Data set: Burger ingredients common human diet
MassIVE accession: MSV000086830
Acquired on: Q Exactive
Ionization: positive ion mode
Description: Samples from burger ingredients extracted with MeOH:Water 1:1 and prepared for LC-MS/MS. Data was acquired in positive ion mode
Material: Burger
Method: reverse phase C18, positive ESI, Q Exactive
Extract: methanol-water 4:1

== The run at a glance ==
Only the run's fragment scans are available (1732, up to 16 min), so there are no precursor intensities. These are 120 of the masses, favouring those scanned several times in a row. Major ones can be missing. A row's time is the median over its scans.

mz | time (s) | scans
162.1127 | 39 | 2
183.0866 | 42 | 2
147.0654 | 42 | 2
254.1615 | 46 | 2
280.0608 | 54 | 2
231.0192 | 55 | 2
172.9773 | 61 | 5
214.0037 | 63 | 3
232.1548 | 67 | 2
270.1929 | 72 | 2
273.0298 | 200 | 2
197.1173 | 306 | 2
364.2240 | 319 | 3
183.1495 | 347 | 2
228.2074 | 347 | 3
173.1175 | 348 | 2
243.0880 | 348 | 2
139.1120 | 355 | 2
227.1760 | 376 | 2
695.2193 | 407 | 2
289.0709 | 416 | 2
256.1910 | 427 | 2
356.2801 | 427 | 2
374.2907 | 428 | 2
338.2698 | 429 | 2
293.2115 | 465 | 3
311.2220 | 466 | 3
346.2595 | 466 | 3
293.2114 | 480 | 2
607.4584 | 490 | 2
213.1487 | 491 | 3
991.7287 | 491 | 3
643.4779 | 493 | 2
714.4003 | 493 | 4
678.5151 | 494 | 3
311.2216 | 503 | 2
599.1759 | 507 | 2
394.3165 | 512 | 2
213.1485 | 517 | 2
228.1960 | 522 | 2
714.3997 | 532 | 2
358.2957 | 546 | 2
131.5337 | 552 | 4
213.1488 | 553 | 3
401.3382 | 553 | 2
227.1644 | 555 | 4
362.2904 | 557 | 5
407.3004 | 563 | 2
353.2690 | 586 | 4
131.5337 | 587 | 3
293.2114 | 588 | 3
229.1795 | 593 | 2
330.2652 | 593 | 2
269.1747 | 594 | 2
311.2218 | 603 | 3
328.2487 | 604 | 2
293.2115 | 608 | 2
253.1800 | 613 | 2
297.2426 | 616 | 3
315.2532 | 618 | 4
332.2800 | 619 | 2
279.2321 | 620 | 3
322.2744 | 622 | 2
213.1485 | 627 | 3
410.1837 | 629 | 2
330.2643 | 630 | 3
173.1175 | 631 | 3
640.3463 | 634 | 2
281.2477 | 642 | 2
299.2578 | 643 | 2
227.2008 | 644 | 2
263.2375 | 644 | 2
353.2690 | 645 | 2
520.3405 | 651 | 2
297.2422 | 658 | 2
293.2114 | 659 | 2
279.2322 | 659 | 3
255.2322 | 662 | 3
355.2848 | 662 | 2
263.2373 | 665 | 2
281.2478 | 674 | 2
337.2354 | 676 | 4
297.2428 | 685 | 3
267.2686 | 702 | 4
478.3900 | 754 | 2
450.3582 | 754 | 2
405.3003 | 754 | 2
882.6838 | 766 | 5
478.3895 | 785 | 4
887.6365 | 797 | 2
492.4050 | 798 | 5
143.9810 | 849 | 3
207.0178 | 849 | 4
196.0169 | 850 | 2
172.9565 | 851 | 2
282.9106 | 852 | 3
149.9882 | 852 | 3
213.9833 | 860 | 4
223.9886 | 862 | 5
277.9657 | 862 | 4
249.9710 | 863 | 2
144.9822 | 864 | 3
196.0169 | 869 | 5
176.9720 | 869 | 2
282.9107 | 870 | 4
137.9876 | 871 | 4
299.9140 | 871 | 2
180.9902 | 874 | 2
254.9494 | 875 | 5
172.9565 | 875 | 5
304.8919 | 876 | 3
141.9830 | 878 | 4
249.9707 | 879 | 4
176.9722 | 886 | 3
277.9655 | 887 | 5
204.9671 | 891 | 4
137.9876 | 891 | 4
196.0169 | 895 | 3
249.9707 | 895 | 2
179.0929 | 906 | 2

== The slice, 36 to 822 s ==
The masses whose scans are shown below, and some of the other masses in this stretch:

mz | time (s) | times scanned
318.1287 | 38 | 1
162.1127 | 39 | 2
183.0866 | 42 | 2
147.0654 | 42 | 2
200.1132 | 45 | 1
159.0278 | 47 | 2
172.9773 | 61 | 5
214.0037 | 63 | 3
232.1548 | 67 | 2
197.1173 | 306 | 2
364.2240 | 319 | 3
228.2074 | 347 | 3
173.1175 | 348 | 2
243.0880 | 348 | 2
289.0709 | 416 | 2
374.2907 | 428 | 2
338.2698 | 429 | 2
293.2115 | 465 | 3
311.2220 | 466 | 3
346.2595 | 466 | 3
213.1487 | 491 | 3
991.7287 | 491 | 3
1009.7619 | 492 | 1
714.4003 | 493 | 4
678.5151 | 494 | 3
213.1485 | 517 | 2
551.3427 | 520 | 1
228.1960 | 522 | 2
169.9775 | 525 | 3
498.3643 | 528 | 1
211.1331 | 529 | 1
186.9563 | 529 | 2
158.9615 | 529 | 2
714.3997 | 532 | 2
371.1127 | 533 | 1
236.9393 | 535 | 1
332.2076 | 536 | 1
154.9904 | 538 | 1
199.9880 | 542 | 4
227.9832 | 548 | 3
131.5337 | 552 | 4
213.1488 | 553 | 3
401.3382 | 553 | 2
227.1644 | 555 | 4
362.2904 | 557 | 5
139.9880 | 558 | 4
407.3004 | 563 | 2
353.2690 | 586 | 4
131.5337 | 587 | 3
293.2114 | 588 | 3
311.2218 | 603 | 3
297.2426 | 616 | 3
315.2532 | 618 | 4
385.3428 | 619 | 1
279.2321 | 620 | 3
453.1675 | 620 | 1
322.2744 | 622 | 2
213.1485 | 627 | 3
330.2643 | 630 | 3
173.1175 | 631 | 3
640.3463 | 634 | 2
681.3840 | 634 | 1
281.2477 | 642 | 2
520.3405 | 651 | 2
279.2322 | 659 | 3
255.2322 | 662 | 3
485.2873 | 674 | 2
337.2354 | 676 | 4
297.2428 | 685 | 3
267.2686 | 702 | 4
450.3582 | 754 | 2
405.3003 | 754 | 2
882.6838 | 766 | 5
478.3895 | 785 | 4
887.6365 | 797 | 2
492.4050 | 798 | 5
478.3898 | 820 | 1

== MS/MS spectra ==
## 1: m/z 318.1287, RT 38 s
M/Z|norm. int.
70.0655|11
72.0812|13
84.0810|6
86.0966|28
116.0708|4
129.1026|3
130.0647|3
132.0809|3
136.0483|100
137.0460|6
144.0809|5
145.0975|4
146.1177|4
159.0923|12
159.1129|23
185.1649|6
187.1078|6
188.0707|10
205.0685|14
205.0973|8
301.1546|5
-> By mass alone: 159.1129 C7H15N2O2+, 159.0923 C10H11N2+, 137.0460 C5H5N4O+, 86.0966 C5H12N+, 84.0810 C5H10N+, 72.0812 C4H10N+, 70.0655 C4H8N+. Possible markers: 86.0966 (leucine or isoleucine immonium). No formula scored well. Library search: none.

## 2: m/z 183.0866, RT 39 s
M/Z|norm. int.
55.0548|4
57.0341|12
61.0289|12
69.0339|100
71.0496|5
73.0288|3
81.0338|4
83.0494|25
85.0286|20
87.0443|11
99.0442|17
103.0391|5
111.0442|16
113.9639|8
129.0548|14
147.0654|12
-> Formula C6H14O6, ion [M+H]+. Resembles Mannitol (OCC(O)C(O)C(O)C(O)CO) but not peak for peak; possibly an isomer. Belongs to Organooxygen compounds.
Peak assignments: m/z 147.0654 C6H11O4+ (loss of 2 H2O); m/z 129.0548 C6H9O3+ (loss of 3 H2O); m/z 111.0442 C6H7O2+; m/z 103.0391 C4H7O3+; m/z 99.0442 C5H7O2+; m/z 87.0443 C4H7O2+; m/z 85.0286 C4H5O2+; m/z 83.0494 C5H7O+; m/z 81.0338 C5H5O+; m/z 73.0288 C3H5O2+; m/z 71.0496 C4H7O+; m/z 69.0339 C4H5O+; m/z 61.0289 C2H5O2+; m/z 57.0341 C3H5O+; m/z 55.0548 C4H7+

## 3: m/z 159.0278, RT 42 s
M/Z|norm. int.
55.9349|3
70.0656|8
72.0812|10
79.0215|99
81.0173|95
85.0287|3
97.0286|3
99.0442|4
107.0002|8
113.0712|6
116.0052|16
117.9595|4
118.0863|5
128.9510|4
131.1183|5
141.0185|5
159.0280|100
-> By mass alone: 141.0185 C6H5O4+. No formula scored well. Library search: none.

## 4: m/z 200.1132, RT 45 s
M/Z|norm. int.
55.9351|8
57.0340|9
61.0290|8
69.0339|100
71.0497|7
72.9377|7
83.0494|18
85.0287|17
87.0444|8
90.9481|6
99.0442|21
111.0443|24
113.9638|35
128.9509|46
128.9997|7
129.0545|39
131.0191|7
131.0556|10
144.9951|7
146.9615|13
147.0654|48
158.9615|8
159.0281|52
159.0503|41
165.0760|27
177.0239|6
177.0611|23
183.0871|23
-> Appears at about the same time as scan 2, and together they fit one molecule, C6H14O6, as [M+H]+ there and [M+NH4]+ here. [M+NH4]+ of C6H14O6; a weak lead is Mannitol, OCC(O)C(O)C(O)C(O)CO or something close to it. (p = 0.53). Likely class: Organooxygen compounds.
Peak assignments: m/z 183.0871 C6H15O6+ (loss of NH3); m/z 165.0760 C6H13O5+ (loss of H2O + NH3); m/z 147.0654 C6H11O4+ (loss of 2 H2O + NH3); m/z 129.0545 C6H9O3+; m/z 111.0443 C6H7O2+; m/z 99.0442 C5H7O2+; m/z 87.0444 C4H7O2+; m/z 85.0287 C4H5O2+; m/z 83.0494 C5H7O+; m/z 71.0497 C4H7O+; m/z 69.0339 C4H5O+; m/z 61.0290 C2H5O2+; m/z 57.0340 C3H5O+

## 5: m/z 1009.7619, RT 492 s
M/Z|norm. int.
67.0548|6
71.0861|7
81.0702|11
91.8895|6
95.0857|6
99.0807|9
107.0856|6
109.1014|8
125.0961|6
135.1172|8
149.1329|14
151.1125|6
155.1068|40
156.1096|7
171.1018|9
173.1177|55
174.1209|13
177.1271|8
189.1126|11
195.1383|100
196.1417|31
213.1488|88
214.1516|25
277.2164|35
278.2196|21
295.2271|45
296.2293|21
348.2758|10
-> By mass alone: 173.1177 C9H17O3+, 171.1018 C9H15O3+, 155.1068 C9H15O2+, 151.1125 C10H15O+, 149.1329 C11H17+, 135.1172 C10H15+, 125.0961 C8H13O+, 109.1014 C8H13+, 107.0856 C8H11+, 99.0807 C6H11O+, 95.0857 C7H11+, 81.0702 C6H9+, 71.0861 C5H11+, 67.0548 C5H7+. No formula scored well. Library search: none.

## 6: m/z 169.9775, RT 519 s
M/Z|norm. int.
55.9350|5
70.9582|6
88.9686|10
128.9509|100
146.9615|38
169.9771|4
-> Likely inorganic or metal-containing ion. (p = 0.80)

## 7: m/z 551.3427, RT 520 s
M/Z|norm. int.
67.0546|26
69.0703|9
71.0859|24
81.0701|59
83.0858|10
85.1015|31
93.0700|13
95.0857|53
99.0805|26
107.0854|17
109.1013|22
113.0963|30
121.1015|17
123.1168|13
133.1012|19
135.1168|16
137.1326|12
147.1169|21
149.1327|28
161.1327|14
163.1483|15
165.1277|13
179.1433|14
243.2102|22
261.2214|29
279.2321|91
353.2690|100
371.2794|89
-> A weak lead: MGMG 18:1;O2, C27H50O11, [M+H]+. (p = 0.58).
Peak assignments: m/z 371.2794 C21H39O5+; m/z 353.2690 C21H37O4+; m/z 279.2321 C18H31O2+; m/z 261.2214 C18H29O+; m/z 243.2102 C18H27+; m/z 179.1433 C12H19O+; m/z 165.1277 C11H17O+; m/z 163.1483 C12H19+; m/z 161.1327 C12H17+; m/z 149.1327 C11H17+; m/z 147.1169 C11H15+; m/z 137.1326 C10H17+; m/z 135.1168 C10H15+; m/z 133.1012 C10H13+; m/z 123.1168 C9H15+; m/z 121.1015 C9H13+; m/z 113.0963 C7H13O+; m/z 109.1013 C8H13+; m/z 107.0854 C8H11+; m/z 99.0805 C6H11O+; m/z 95.0857 C7H11+; m/z 93.0700 C7H9+; m/z 85.1015 C6H13+; m/z 83.0858 C6H11+; m/z 81.0701 C6H9+; m/z 71.0859 C5H11+; m/z 69.0703 C5H9+; m/z 67.0546 C5H7+

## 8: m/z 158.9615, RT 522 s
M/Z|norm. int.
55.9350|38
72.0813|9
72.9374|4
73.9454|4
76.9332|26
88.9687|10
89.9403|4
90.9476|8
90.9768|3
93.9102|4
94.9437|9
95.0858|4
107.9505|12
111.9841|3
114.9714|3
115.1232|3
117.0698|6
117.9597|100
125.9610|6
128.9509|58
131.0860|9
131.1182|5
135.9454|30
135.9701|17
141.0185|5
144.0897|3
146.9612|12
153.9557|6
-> Likely salt cluster ion. (p = 0.80)

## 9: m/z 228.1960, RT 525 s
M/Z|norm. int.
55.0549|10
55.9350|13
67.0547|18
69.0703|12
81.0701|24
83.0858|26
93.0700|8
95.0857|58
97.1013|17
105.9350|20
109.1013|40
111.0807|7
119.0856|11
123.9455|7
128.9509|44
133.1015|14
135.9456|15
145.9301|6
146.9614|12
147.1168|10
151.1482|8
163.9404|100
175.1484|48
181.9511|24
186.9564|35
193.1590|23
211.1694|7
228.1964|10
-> Ion formula C13H26NO2+; adduct and structure open. (p = 1.00).
Peak assignments: m/z 228.1964 precursor; m/z 211.1694 C13H23O2+ (loss of NH3); m/z 193.1590 C13H21O+ (loss of H2O + NH3); m/z 175.1484 C13H19+ (loss of 2 H2O + NH3); m/z 151.1482 C11H19+ (loss of C2H7NO2); m/z 147.1168 C11H15+; m/z 133.1015 C10H13+; m/z 119.0856 C9H11+; m/z 111.0807 C7H11O+; m/z 109.1013 C8H13+; m/z 97.1013 C7H13+; m/z 95.0857 C7H11+; m/z 93.0700 C7H9+; m/z 83.0858 C6H11+; m/z 81.0701 C6H9+; m/z 69.0703 C5H9+; m/z 67.0547 C5H7+; m/z 55.0549 C4H7+

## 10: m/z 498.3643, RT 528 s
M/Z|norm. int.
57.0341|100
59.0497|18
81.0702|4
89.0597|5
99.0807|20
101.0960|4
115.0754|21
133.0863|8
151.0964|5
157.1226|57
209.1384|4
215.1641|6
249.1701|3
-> Likely formula C24H48O9 ([M+NH4]+, ion C24H52NO9+). (p = 0.85).
Candidates for C24H48O9 [M+NH4]+, with the chance of each: C=CCOCC(C)OCC(C)OCC(C)OCC(C)OCC(C)OCCOCCOCCO (in silico) (0.17); other (0.83)
Peak assignments: m/z 215.1641 C12H23O3+; m/z 209.1384 C9H21O5+; m/z 157.1226 C9H17O2+; m/z 151.0964 C6H15O4+; m/z 133.0863 C6H13O3+; m/z 115.0754 C6H11O2+; m/z 101.0960 C6H13O+; m/z 99.0807 C6H11O+; m/z 89.0597 C4H9O2+; m/z 81.0702 C6H9+; m/z 59.0497 C3H7O+; m/z 57.0341 C3H5O+

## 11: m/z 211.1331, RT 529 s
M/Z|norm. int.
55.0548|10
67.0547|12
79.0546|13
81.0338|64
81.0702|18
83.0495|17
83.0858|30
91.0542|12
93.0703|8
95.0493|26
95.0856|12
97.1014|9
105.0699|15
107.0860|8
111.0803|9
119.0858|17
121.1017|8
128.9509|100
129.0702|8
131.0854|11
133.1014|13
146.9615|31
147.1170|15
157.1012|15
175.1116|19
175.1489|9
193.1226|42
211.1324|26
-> Likely formula C12H18O3 ([M+H]+, ion C12H19O3+). (p = 0.93).
Candidates for C12H18O3 [M+H]+, with the chance of each: 2-furan-octanoic acid, O=C(O)CCCCCCCc1ccco1 (0.38); other (0.62)
Peak assignments: m/z 211.1324 precursor; m/z 193.1226 C12H17O2+ (loss of H2O); m/z 175.1116 C12H15O+ (loss of 2 H2O); m/z 157.1012 C12H13+ (loss of 3 H2O); m/z 147.1170 C11H15+ (loss of CH2O2 + H2O); m/z 133.1014 C10H13+ (loss of C2H6O3); m/z 131.0854 C10H11+; m/z 129.0702 C10H9+; m/z 121.1017 C9H13+ (loss of C3H6O3); m/z 119.0858 C9H11+ (loss of C3H8O3); m/z 111.0803 C7H11O+; m/z 107.0860 C8H11+; m/z 105.0699 C8H9+; m/z 97.1014 C7H13+; m/z 95.0856 C7H11+; m/z 95.0493 C6H7O+; m/z 93.0703 C7H9+; m/z 91.0542 C7H7+; m/z 83.0858 C6H11+; m/z 83.0495 C5H7O+; m/z 81.0702 C6H9+; m/z 81.0338 C5H5O+; m/z 79.0546 C6H7+; m/z 67.0547 C5H7+; m/z 55.0548 C4H7+

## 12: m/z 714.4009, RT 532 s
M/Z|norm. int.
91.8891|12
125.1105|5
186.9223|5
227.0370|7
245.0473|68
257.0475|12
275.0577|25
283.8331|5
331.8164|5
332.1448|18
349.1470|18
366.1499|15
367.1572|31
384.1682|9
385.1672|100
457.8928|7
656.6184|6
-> Formula candidates: C43H56NO8+ 0.39. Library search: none.

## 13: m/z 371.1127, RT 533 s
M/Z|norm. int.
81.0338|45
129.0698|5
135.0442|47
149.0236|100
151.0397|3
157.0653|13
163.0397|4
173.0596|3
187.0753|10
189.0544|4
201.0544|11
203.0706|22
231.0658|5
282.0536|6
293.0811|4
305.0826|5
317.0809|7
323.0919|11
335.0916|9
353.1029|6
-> Likely formula C20H18O7 ([M+H]+, ion C20H19O7+). (p = 0.93). Likely class: Furanoid lignans.
Candidates for C20H18O7 [M+H]+, with the chance of each: Sesaminone, O=C(c1ccc2c(c1)OCO2)C1COC(c2ccc3c(c2)OCO3)C1CO (0.15); 4-Hydroxysesamin, OC1OC(c2ccc3c(c2)OCO3)C2COC(c3ccc4c(c3)OCO4)C12 (0.09); paulownin, OC12COC(c3ccc4c(c3)OCO4)C1COC2c1ccc2c(c1)OCO2 (0.07); OC1OCC2C(c3ccc4c(c3)OCO4)OC(c3ccc4c(c3)OCO4)C12 (0.03); OC1(c2ccc3c(c2)OCO3)OCC2C(c3ccc4c(c3)OCO4)OCC21 (in silico) (0.03); other (0.63)
Peak assignments: m/z 353.1029 C20H17O6+ (loss of H2O); m/z 335.0916 C20H15O5+ (loss of 2 H2O); m/z 323.0919 C19H15O5+ (loss of CH4O2); m/z 317.0809 C20H13O4+ (loss of 3 H2O); m/z 231.0658 C13H11O4+; m/z 203.0706 C12H11O3+; m/z 201.0544 C12H9O3+; m/z 187.0753 C12H11O2+; m/z 157.0653 C11H9O+; m/z 149.0236 C8H5O3+; m/z 135.0442 C8H7O2+; m/z 129.0698 C10H9+; m/z 81.0338 C5H5O+

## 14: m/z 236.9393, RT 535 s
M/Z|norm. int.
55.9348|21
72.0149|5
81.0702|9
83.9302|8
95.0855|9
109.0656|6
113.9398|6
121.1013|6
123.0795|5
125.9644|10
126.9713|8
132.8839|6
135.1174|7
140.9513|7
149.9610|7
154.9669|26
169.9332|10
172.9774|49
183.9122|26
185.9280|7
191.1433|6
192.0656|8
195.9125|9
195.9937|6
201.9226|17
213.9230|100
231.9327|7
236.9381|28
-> Likely inorganic or metal-containing ion. (p = 0.80)

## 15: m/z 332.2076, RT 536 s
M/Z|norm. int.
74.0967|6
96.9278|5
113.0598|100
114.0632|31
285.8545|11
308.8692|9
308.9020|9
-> Best ion formula, uncertain: C16H30NO6+. A better scan would help confirm this. (p = 0.70).
Peak assignments: m/z 113.0598 C6H9O2+; m/z 74.0967 C4H12N+

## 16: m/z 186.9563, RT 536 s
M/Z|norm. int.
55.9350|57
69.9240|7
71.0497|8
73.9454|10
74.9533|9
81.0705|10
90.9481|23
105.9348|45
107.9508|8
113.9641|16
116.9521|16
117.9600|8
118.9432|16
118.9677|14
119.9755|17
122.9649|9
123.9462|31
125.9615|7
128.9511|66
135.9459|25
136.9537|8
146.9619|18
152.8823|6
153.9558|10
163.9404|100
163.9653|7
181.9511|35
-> Likely inorganic or metal-containing ion. (p = 0.80)

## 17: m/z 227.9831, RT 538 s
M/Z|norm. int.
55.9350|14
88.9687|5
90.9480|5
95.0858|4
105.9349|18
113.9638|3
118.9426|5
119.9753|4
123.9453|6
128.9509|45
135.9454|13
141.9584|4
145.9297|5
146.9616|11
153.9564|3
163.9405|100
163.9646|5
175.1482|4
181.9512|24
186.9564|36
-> Likely inorganic or metal-containing ion. (p = 0.80)

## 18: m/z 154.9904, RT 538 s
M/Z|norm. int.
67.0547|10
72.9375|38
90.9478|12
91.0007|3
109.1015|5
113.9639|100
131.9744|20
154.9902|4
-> Likely inorganic or metal-containing ion. (p = 0.80)

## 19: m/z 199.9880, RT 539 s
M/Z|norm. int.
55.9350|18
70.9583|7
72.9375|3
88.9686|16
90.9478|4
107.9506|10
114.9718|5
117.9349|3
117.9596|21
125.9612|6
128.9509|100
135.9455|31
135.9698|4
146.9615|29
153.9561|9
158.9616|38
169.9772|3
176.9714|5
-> Likely inorganic or metal-containing ion. (p = 0.80)

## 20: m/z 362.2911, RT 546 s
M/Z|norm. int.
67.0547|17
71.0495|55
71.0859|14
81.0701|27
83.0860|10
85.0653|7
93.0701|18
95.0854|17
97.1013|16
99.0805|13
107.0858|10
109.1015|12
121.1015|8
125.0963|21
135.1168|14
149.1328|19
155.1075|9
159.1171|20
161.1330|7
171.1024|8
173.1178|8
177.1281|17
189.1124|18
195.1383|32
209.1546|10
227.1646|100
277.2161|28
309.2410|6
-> Ion formula C19H40NO5+; adduct and structure open. (p = 0.99). Likely class: Fatty Acyls.
Peak assignments: m/z 277.2161 C18H29O2+; m/z 195.1383 C12H19O2+; m/z 189.1124 C9H17O4+; m/z 177.1281 C12H17O+; m/z 173.1178 C9H17O3+; m/z 171.1024 C9H15O3+; m/z 161.1330 C12H17+; m/z 159.1171 C12H15+; m/z 155.1075 C9H15O2+; m/z 149.1328 C11H17+; m/z 135.1168 C10H15+; m/z 125.0963 C8H13O+; m/z 121.1015 C9H13+; m/z 109.1015 C8H13+; m/z 107.0858 C8H11+; m/z 99.0805 C6H11O+; m/z 97.1013 C7H13+; m/z 95.0854 C7H11+; m/z 93.0701 C7H9+; m/z 85.0653 C5H9O+; m/z 83.0860 C6H11+; m/z 81.0701 C6H9+; m/z 71.0859 C5H11+; m/z 71.0495 C4H7O+; m/z 67.0547 C5H7+

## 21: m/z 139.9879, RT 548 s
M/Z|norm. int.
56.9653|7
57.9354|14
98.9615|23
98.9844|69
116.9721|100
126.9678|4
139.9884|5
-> Likely inorganic or metal-containing ion. (p = 0.80)

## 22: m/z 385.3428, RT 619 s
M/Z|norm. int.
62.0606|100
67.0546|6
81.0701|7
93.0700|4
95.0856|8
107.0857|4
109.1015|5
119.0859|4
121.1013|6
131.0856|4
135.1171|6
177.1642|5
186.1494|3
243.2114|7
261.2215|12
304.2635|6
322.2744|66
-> Best ion formula, uncertain: C22H45N2O3+. This ion alone may not settle the call. (p = 0.67).
Peak assignments: m/z 322.2744 C20H36NO2+; m/z 304.2635 C20H34NO+; m/z 177.1642 C13H21+; m/z 135.1171 C10H15+; m/z 121.1013 C9H13+; m/z 109.1015 C8H13+; m/z 95.0856 C7H11+; m/z 93.0700 C7H9+; m/z 81.0701 C6H9+; m/z 67.0546 C5H7+; m/z 62.0606 C2H8NO+

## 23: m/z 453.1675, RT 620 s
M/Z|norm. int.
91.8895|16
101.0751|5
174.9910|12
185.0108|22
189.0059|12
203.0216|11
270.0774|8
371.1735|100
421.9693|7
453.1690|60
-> Formula candidates: C19H30N2NaO7S+ 0.31. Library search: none.

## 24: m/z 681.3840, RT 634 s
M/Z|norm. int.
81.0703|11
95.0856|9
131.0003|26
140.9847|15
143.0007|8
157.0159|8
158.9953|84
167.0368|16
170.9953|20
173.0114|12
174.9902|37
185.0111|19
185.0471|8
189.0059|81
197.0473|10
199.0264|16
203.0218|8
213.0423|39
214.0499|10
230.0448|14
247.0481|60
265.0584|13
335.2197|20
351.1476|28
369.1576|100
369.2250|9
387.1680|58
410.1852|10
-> By mass alone: 95.0856 C7H11+, 81.0703 C6H9+. No formula scored well. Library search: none.

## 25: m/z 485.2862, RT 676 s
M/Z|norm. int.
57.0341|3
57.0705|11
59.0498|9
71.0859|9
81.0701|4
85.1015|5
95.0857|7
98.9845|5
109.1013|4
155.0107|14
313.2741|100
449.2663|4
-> A weak lead: LPG 16:0, C22H45O9P, [M+H]+. (p = 0.68).
Peak assignments: m/z 449.2663 C22H42O7P+ (loss of 2 H2O); m/z 313.2741 C19H37O3+; m/z 155.0107 C3H8O5P+; m/z 98.9845 H4O4P+; m/z 95.0857 C7H11+; m/z 85.1015 C6H13+; m/z 71.0859 C5H11+; m/z 59.0498 C3H7O+; m/z 57.0705 C4H9+

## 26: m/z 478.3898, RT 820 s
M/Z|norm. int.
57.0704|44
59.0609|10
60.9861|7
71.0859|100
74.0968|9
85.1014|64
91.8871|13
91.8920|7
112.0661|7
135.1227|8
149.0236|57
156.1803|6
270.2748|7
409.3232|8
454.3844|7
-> Likely formula C29H48O4 ([M+NH4]+, ion C29H52NO4+). (p = 0.89). Likely class: Benzene and substituted derivatives.
Candidates for C29H48O4 [M+NH4]+, with the chance of each: 1-O-decyl 2-O-undecyl benzene-1,2-dicarboxylate, CCCCCCCCCCCOC(=O)c1ccccc1C(=O)OCCCCCCCCCC (0.16); CC(C)CCCCCCCCOC(=O)c1ccccc1C(=O)OCCCCCCCC(C)C (0.04); other (0.80)
Peak assignments: m/z 149.0236 C8H5O3+; m/z 85.1014 C6H13+; m/z 71.0859 C5H11+; m/z 57.0704 C4H9+

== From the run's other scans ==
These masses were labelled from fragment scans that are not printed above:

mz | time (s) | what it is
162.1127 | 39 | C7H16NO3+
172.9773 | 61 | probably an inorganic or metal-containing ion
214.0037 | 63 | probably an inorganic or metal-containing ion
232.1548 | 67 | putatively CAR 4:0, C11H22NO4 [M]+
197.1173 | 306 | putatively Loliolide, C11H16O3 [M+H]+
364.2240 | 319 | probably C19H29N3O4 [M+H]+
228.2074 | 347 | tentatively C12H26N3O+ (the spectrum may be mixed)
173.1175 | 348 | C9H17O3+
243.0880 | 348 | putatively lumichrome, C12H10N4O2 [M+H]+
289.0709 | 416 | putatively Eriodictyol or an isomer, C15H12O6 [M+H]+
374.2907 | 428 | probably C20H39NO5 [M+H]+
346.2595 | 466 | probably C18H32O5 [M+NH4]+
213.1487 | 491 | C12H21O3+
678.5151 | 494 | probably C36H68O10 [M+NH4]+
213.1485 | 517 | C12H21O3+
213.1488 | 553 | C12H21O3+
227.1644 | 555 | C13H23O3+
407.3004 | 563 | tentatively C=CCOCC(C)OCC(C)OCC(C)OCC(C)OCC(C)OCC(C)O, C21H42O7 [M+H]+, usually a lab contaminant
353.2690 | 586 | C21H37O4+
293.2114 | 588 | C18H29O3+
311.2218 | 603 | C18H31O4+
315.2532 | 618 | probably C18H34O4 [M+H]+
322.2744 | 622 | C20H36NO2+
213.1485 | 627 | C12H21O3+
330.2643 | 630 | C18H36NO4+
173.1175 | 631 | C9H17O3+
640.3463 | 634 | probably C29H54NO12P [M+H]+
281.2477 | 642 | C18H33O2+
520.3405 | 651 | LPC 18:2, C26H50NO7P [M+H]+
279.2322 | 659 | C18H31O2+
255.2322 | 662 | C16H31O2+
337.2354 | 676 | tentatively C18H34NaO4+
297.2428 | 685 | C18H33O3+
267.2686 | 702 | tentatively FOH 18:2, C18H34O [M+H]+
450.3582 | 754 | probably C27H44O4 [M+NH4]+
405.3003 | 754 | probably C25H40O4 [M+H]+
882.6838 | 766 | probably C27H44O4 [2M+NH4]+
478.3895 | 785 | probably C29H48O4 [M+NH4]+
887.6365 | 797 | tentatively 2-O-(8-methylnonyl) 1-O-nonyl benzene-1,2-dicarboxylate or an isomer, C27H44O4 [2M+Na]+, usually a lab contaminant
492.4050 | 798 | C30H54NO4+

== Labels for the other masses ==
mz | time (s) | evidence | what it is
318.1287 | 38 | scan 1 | unassigned
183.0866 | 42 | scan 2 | tentatively Mannitol or an isomer, C6H14O6 [M+H]+
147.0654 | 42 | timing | probably [M+H-2H2O]+ of the molecule that gives 183.0866 (tentatively Mannitol or an isomer)
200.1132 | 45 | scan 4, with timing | probably [M+NH4]+ of the molecule that gives 183.0866 (tentatively Mannitol or an isomer)
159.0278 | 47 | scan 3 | unassigned
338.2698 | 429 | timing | probably [M+H-2H2O]+ of the molecule that gives 374.2907 (C20H39NO5)
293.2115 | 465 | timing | probably [M+H-2H2O]+ of the molecule that gives 346.2595 (C18H32O5)
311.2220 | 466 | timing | probably [M+H-H2O]+ of the molecule that gives 346.2595 (C18H32O5)
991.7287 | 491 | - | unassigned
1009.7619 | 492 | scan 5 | unassigned
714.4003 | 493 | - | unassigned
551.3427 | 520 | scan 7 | tentatively MGMG 18:1;O2, C27H50O11 [M+H]+
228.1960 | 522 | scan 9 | C13H26NO2+
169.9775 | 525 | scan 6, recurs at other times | probably an inorganic or metal-containing ion (perhaps background, or a peak's tail)
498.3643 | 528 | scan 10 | probably C24H48O9 [M+NH4]+
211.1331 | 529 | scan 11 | probably C12H18O3 [M+H]+
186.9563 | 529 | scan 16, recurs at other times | probably an inorganic or metal-containing ion (perhaps background, or a peak's tail)
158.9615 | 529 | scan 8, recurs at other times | probably a salt cluster ion (perhaps background, or a peak's tail)
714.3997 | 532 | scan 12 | unassigned
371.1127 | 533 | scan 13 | probably C20H18O7 [M+H]+
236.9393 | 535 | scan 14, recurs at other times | probably an inorganic or metal-containing ion (perhaps background, or a peak's tail)
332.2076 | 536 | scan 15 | tentatively C16H30NO6+
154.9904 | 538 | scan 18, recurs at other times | probably an inorganic or metal-containing ion (perhaps background, or a peak's tail)
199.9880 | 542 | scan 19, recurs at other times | probably an inorganic or metal-containing ion (perhaps background, or a peak's tail)
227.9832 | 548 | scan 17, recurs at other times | probably an inorganic or metal-containing ion (perhaps background, or a peak's tail)
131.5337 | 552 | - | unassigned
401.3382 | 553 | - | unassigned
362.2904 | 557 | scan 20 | C19H40NO5+
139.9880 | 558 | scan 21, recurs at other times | probably an inorganic or metal-containing ion (perhaps background, or a peak's tail)
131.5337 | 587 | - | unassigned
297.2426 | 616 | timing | probably [M+H-H2O]+ of the molecule that gives 315.2532 (C18H34O4)
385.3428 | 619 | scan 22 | tentatively C22H45N2O3+
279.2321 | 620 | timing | probably [M+H-2H2O]+ of the molecule that gives 315.2532 (C18H34O4)
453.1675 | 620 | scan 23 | unassigned
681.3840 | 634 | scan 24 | unassigned
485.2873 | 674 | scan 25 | tentatively LPG 16:0, C22H45O9P [M+H]+
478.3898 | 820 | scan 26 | probably C29H48O4 [M+NH4]+

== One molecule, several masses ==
- At 42 s, 3 masses probably come from one molecule, tentatively Mannitol or an isomer (C6H14O6): 183.0866 [M+H]+, 200.1132 [M+NH4]+ and 147.0654 [M+H-2H2O]+.
- At 428 s, 2 masses probably come from one molecule, C20H39NO5: 374.2907 [M+H]+ and 338.2698 [M+H-2H2O]+.
- At 466 s, 3 masses probably come from one molecule, C18H32O5: 346.2595 [M+NH4]+, 311.2220 [M+H-H2O]+ and 293.2115 [M+H-2H2O]+.
- At 618 s, 3 masses probably come from one molecule, C18H34O4: 315.2532 [M+H]+, 297.2426 [M+H-H2O]+ and 279.2321 [M+H-2H2O]+.